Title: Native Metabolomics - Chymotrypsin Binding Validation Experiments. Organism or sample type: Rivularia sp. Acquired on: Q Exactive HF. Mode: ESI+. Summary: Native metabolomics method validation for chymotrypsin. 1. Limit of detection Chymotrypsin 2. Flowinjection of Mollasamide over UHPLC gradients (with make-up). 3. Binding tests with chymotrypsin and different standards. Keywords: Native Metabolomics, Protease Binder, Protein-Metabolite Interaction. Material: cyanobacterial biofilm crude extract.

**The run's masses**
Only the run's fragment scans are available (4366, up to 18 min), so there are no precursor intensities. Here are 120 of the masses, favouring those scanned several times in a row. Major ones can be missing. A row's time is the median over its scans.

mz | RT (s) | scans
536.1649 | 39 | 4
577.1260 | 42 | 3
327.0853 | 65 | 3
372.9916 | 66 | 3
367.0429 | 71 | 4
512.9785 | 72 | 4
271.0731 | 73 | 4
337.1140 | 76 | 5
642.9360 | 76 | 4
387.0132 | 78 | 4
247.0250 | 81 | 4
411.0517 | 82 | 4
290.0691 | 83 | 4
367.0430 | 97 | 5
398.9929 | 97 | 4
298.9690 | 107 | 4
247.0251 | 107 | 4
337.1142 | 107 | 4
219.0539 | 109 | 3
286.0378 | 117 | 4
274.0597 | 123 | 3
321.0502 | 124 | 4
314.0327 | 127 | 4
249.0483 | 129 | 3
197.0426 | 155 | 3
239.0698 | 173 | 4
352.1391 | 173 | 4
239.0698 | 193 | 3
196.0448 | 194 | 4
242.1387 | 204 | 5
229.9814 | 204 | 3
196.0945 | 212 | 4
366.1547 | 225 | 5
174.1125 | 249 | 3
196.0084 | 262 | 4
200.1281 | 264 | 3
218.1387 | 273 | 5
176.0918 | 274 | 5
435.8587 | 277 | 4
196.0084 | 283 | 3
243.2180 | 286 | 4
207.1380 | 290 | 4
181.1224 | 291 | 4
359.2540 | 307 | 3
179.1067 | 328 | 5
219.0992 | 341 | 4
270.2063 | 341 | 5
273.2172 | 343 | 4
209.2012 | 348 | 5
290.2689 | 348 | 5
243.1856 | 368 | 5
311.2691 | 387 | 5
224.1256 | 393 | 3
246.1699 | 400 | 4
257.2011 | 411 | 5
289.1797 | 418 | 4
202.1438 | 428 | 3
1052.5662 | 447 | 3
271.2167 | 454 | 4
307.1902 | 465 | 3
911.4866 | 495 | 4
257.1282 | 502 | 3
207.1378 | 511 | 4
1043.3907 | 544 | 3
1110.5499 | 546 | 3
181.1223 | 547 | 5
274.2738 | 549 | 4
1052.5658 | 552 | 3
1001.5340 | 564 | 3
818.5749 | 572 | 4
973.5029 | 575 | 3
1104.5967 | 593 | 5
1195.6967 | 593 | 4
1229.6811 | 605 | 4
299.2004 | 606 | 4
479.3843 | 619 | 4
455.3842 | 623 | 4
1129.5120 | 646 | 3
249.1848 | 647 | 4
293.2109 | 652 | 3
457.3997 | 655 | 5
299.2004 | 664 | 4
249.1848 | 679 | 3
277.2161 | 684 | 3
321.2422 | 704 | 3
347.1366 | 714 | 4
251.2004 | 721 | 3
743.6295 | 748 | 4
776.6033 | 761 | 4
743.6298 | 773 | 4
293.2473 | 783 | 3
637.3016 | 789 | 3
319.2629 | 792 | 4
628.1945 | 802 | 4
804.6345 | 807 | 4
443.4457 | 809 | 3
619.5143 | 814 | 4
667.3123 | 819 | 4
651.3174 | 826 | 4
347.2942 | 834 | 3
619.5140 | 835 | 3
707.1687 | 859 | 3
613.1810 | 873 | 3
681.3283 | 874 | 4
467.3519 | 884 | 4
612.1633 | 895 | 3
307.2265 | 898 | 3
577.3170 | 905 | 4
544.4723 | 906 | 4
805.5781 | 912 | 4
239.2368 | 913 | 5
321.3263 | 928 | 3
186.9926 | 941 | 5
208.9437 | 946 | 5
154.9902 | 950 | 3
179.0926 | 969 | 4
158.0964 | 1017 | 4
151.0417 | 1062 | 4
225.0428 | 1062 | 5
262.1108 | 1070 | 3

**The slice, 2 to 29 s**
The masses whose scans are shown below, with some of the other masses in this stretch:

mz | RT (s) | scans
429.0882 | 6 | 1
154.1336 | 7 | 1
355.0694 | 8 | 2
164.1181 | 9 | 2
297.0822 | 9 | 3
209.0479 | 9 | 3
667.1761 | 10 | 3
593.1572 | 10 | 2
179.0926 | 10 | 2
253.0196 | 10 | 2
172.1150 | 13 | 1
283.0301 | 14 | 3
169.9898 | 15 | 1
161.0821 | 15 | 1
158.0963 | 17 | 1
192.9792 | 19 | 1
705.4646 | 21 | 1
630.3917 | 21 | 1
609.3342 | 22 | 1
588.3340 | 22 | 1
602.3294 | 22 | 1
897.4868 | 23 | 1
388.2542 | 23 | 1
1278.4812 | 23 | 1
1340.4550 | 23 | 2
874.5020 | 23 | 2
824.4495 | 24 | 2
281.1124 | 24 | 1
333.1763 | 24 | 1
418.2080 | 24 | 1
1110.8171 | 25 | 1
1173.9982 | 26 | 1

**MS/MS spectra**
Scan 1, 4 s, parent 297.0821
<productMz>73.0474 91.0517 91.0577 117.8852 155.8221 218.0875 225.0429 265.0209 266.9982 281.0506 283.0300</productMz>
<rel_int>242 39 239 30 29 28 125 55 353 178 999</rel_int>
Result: Reads as iron adduct ion (FeC10H25O4S+).

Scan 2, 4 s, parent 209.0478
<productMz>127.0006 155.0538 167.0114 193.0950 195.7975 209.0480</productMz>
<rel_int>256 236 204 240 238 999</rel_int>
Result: Reads as siloxane background ion. This scan alone may not settle the call.

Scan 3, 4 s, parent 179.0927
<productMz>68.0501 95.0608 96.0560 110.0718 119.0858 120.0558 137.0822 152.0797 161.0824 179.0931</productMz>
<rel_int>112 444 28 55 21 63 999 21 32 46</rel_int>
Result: Ion formula C8H11N4O+; adduct and structure open.
Peaks:
- 68.0501 = C4H6N+
- 95.0608 = C5H7N2+
- 110.0718 = C5H8N3+
- 120.0558 = C6H6N3+
- 137.0822 = C6H9N4+
- 179.0931 = precursor

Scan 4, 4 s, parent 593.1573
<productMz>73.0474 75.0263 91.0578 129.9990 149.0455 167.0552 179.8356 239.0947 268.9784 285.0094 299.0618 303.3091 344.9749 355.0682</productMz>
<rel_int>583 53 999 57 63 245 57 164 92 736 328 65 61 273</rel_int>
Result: Reads as siloxane background ion.

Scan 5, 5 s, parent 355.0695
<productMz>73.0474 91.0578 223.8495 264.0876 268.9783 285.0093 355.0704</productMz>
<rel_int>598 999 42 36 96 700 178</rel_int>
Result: Reads as siloxane background ion.

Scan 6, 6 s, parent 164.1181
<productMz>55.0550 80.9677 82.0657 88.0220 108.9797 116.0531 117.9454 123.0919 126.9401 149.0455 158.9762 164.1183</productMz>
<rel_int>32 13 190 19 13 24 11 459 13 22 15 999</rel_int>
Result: Ion formula C9H14N3+; adduct and structure open.
Peaks:
- 55.0550 = C4H7+
- 82.0657 = C5H8N+
- 123.0919 = C7H11N2+
- 164.1183 = precursor

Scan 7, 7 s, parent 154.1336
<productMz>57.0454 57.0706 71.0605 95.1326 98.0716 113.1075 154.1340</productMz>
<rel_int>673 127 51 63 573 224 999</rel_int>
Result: Ion formula C8H16N3+; adduct and structure open.
Peaks:
- 57.0454 = C2H5N2+
- 57.0706 = C4H9+
- 71.0605 = C3H7N2+
- 98.0716 = C4H8N3+
- 113.1075 = C6H13N2+
- 154.1340 = precursor

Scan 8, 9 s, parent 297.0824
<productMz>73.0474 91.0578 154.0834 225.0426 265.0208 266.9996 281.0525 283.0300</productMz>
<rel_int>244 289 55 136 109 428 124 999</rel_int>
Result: Reads as iron adduct ion (FeC10H25O4S+).

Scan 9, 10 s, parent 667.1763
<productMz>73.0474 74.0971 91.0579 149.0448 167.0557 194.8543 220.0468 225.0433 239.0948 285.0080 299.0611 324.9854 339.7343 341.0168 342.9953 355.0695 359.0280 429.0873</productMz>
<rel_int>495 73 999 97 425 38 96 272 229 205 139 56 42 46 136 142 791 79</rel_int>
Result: Reads as siloxane background ion.

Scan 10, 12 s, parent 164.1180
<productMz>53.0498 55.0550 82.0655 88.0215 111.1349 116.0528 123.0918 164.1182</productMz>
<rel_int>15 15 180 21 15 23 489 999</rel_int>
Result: Ion formula C9H14N3+; adduct and structure open.
Peaks:
- 82.0655 = C5H8N+
- 123.0918 = C7H11N2+
- 164.1182 = precursor

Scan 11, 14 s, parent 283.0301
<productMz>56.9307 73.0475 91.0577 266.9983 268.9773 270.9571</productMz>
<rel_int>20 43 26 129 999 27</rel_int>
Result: Reads as inorganic or metal-containing ion.

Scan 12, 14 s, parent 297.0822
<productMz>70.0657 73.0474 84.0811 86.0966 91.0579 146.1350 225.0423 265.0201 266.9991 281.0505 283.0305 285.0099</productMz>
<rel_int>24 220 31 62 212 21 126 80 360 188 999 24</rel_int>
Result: Reads as iron adduct ion (FeC10H25O4S+).

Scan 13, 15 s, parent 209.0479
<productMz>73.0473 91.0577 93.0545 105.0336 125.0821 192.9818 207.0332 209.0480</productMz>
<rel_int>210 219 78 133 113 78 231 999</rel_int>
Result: Reads as siloxane background ion.

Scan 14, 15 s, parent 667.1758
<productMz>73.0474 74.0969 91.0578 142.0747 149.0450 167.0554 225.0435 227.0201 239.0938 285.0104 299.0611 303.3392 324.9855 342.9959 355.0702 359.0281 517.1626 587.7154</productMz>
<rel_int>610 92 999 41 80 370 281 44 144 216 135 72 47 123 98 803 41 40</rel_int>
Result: Reads as siloxane background ion.

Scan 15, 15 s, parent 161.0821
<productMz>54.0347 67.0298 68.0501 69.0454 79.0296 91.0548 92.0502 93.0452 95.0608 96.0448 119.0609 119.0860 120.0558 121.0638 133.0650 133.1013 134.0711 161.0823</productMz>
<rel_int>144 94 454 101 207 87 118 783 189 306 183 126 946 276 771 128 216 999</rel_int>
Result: Ion formula C8H9N4+; adduct and structure open.
Peaks:
- 54.0347 = C3H4N+
- 67.0298 = C3H3N2+
- 68.0501 = C4H6N+
- 69.0454 = C3H5N2+
- 79.0296 = C4H3N2+
- 92.0502 = C6H6N+
- 93.0452 = C5H5N2+
- 95.0608 = C5H7N2+
- 119.0609 = C7H7N2+
- 120.0558 = C6H6N3+
- 121.0638 = C6H7N3+•
- 161.0823 = precursor

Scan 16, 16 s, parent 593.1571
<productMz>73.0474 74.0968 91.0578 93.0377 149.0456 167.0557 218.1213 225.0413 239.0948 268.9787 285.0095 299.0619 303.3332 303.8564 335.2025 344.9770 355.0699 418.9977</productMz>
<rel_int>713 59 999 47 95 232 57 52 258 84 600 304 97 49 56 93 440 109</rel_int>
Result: Reads as siloxane background ion.

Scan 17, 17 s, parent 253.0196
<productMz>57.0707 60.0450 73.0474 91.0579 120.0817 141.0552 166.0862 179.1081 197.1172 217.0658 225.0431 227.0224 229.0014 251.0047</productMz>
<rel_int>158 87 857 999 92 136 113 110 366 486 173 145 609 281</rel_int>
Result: Reads as iron adduct ion (FeC7H17O4S+).

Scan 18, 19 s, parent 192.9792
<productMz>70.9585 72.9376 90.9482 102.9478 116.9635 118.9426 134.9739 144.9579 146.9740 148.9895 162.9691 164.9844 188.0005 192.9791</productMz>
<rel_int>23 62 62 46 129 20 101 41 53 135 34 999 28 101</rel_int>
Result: Reads as inorganic or metal-containing ion.

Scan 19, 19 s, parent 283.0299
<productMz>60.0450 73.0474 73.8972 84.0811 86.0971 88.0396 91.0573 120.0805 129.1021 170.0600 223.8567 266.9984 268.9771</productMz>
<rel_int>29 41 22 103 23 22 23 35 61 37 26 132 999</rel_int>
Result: Reads as inorganic or metal-containing ion.

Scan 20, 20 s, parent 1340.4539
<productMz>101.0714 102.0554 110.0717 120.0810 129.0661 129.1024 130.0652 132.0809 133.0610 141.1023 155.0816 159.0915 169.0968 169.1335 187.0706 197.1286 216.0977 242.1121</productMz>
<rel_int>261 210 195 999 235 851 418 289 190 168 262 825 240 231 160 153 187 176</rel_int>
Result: Low-mass fragments fit 169.1335 C9H17N2O+, 155.0816 C7H11N2O2+, 141.1023 C7H13N2O+, 132.0809 C9H10N+, 130.0652 C9H8N+, 129.1024 C6H13N2O+, 129.0661 C5H9N2O2+, 120.0810 C8H10N+, 110.0717 C5H8N3+, 102.0554 C4H8NO2+, 101.0714 C4H9N2O+.

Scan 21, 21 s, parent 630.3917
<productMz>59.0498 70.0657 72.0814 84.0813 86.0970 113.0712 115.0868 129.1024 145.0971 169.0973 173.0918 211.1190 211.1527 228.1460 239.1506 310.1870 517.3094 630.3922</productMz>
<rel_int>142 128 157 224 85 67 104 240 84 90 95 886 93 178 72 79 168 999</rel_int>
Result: Low-mass fragments fit 169.0973 C8H13N2O2+, 145.0971 C6H13N2O2+, 129.1024 C6H13N2O+, 115.0868 C5H11N2O+, 113.0712 C5H9N2O+, 86.0970 C5H12N+, 84.0813 C5H10N+, 72.0814 C4H10N+, 70.0657 C4H8N+.

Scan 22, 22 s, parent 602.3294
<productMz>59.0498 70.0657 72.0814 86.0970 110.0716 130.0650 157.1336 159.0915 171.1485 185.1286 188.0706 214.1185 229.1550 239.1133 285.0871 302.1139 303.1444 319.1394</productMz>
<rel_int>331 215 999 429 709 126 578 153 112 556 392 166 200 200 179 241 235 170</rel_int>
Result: Low-mass fragments fit 157.1336 C8H17N2O+, 130.0650 C9H8N+, 110.0716 C5H8N3+, 86.0970 C5H12N+, 72.0814 C4H10N+, 70.0657 C4H8N+.

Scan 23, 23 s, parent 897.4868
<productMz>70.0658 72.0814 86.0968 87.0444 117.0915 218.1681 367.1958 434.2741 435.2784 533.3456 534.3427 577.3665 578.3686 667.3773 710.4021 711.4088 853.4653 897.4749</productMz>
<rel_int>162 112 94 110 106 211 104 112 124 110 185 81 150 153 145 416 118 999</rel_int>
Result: Low-mass fragments fit 117.0915 C6H13O2+, 87.0444 C4H7O2+, 86.0968 C5H12N+, 72.0814 C4H10N+, 70.0658 C4H8N+.

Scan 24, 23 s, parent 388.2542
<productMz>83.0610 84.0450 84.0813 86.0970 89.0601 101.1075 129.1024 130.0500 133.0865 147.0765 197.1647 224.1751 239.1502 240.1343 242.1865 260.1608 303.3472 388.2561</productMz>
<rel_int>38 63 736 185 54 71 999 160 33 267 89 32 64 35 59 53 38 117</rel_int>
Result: C17H34N5O5+; most likely C17H33N5O5 as [M+H]+. No structure assigned. Class: Polypeptides.
Peaks:
- 84.0450 = C4H6NO+
- 84.0813 = C5H10N+
- 86.0970 = C5H12N+
- 101.1075 = C5H13N2+
- 129.1024 = C6H13N2O+
- 130.0500 = C5H8NO3+
- 147.0765 = C5H11N2O3+
- 197.1647 = C11H21N2O+
- 239.1502 = C11H19N4O2+
- 242.1865 = C12H24N3O2+
- 260.1608 = C11H22N3O4+
- 388.2561 = precursor
Structure candidates for C17H33N5O5 [M+H]+, most likely first:
- Lys-Leu-Gln, CC(C)CC(NC(=O)C(N)CCCCN)C(=O)NC(CCC(N)=O)C(=O)O 14%
- Lys-Ile-Gln, CCC(C)C(NC(=O)C(N)CCCCN)C(=O)NC(CCC(N)=O)C(=O)O 4%
- none of these 82%

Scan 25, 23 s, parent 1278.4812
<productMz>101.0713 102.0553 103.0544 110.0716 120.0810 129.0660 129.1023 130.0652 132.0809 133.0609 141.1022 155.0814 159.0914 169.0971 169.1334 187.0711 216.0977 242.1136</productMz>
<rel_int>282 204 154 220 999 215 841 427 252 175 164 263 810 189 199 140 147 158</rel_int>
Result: Low-mass fragments fit 169.0971 C8H13N2O2+, 141.1022 C7H13N2O+, 132.0809 C9H10N+, 130.0652 C9H8N+, 129.1023 C6H13N2O+, 129.0660 C5H9N2O2+, 120.0810 C8H10N+, 110.0716 C5H8N3+, 103.0544 C8H7+, 102.0553 C4H8NO2+, 101.0713 C4H9N2O+.

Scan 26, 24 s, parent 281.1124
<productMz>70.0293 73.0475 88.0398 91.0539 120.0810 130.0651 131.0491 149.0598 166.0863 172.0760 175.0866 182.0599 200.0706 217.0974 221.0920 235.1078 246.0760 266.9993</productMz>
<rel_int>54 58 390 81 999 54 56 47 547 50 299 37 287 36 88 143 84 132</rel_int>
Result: Level 2: Asp-Phe | C13H16N2O5 | [M+H]+ | NC(CC(=O)O)C(=O)NC(Cc1ccccc1)C(=O)O A positional isomer or stereoisomer could give the same spectrum.
Peaks:
- 70.0293 = C3H4NO+
- 88.0398 = C3H6NO2+
- 91.0539 = C7H7+ benzyl/tropylium
- 120.0810 = C8H10N+ phenylalanine immonium
- 130.0651 = C9H8N+
- 131.0491 = C9H7O+
- 149.0598 = C9H9O2+ (piece *C(Cc1ccccc1)C(=O)O)
- 166.0863 = C9H12NO2+ (piece *NC(Cc1ccccc1)C(=O)O)
- 172.0760 = C11H10NO+
- 175.0866 = C10H11N2O+
- 182.0599 = C12H8NO+
- 200.0706 = C12H10NO2+
- 217.0974 = C12H13N2O2+
- 221.0920 = C11H13N2O3+ (piece *C(N)C(=O)NC(Cc1ccccc1)C(=O)O)
- 235.1078 = C12H15N2O3+
- 246.0760 = C13H12NO4+

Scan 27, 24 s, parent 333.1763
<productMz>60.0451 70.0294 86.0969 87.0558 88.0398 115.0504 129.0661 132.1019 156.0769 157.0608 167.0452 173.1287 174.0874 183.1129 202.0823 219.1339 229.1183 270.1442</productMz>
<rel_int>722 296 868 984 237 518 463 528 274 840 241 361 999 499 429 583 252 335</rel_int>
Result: C13H25N4O6+; most likely C13H24N4O6 as [M+H]+. No structure assigned. Class: Polypeptides.
Peaks:
- 60.0451 = C2H6NO+
- 70.0294 = C3H4NO+
- 86.0969 = C5H12N+
- 87.0558 = C3H7N2O+
- 88.0398 = C3H6NO2+
- 115.0504 = C4H7N2O2+
- 129.0661 = C5H9N2O2+
- 132.1019 = C6H14NO2+
- 156.0769 = C6H10N3O2+
- 157.0608 = C6H9N2O3+
- 167.0452 = C7H7N2O3+
- 173.1287 = C8H17N2O2+
- 174.0874 = C6H12N3O3+
- 183.1129 = C9H15N2O2+
- 202.0823 = C7H12N3O4+
- 219.1339 = C9H19N2O4+
- 229.1183 = C10H17N2O4+
Structure candidates for C13H24N4O6 [M+H]+, most likely first:
- Asn-Ser-Leu, CC(C)CC(NC(=O)C(CO)NC(=O)C(N)CC(N)=O)C(=O)O 21%
- none of these 79%

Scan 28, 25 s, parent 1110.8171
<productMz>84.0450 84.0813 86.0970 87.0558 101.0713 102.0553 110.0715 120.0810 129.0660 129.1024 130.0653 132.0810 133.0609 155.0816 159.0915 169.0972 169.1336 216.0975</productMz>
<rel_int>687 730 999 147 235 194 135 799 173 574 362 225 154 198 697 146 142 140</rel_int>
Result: Low-mass fragments fit 169.1336 C9H17N2O+, 169.0972 C8H13N2O2+, 155.0816 C7H11N2O2+, 132.0810 C9H10N+, 130.0653 C9H8N+, 129.1024 C6H13N2O+, 129.0660 C5H9N2O2+, 120.0810 C8H10N+, 110.0715 C5H8N3+, 102.0553 C4H8NO2+, 101.0713 C4H9N2O+, 87.0558 C3H7N2O+, 86.0970 C5H12N+, 84.0813 C5H10N+, 84.0450 C4H6NO+.

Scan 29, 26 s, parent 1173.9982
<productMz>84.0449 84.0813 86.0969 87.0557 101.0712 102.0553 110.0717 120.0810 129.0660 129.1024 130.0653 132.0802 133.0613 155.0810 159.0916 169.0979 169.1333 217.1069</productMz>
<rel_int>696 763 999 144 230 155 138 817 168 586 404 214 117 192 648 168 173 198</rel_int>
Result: Low-mass fragments fit 169.0979 C8H13N2O2+, 130.0653 C9H8N+, 129.1024 C6H13N2O+, 129.0660 C5H9N2O2+, 120.0810 C8H10N+, 110.0717 C5H8N3+, 102.0553 C4H8NO2+, 101.0712 C4H9N2O+, 87.0557 C3H7N2O+, 86.0969 C5H12N+, 84.0813 C5H10N+, 84.0449 C4H6NO+.

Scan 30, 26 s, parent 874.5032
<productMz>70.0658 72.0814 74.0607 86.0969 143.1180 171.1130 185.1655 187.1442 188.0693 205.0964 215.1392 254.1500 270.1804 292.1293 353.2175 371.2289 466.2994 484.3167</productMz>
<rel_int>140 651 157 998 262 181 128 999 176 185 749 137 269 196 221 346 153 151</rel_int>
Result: Low-mass fragments fit 171.1130 C8H15N2O2+, 143.1180 C7H15N2O+, 86.0969 C5H12N+, 74.0607 C3H8NO+, 72.0814 C4H10N+.

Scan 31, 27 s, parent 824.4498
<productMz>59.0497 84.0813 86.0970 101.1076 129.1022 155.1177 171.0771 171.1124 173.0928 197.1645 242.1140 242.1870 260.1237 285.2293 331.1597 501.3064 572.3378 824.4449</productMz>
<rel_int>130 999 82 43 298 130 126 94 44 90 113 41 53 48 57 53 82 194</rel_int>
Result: Low-mass fragments fit 171.0771 C7H11N2O3+, 129.1022 C6H13N2O+, 86.0970 C5H12N+, 84.0813 C5H10N+, 59.0497 C3H7O+.

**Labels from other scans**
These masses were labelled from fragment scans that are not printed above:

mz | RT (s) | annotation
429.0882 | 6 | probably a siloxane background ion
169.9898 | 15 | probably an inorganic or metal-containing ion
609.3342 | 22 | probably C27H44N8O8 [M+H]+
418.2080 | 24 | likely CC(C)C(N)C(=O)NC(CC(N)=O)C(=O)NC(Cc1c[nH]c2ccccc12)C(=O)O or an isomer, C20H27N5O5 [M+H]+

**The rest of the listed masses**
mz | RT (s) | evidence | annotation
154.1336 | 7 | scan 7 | C8H16N3+
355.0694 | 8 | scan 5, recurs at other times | probably a siloxane background ion (perhaps background, or a peak's tail)
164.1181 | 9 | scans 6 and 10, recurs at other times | C9H14N3+ (perhaps background, or a peak's tail)
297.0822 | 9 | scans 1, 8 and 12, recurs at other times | probably an iron adduct ion (perhaps background, or a peak's tail)
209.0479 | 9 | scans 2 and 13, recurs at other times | probably a siloxane background ion (perhaps background, or a peak's tail)
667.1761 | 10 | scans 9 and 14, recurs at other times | probably a siloxane background ion (perhaps background, or a peak's tail)
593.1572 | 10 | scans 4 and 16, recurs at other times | probably a siloxane background ion (perhaps background, or a peak's tail)
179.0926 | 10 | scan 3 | C8H11N4O+
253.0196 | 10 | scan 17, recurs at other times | probably an iron adduct ion (perhaps background, or a peak's tail)
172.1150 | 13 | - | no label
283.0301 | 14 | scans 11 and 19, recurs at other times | probably an inorganic or metal-containing ion (perhaps background, or a peak's tail)
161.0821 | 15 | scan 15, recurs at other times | C8H9N4+ (perhaps background, or a peak's tail)
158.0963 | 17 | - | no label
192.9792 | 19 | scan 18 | probably an inorganic or metal-containing ion
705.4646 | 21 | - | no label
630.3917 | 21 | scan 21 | no label
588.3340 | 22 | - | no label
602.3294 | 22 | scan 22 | no label
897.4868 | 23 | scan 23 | no label
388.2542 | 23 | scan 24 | probably C17H33N5O5 [M+H]+
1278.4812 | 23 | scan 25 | no label
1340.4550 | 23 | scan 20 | no label
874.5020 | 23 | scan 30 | no label
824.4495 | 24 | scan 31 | no label
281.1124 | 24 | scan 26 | putatively Asp-Phe, C13H16N2O5 [M+H]+
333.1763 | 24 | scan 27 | probably C13H24N4O6 [M+H]+
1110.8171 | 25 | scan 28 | no label
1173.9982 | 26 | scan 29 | no label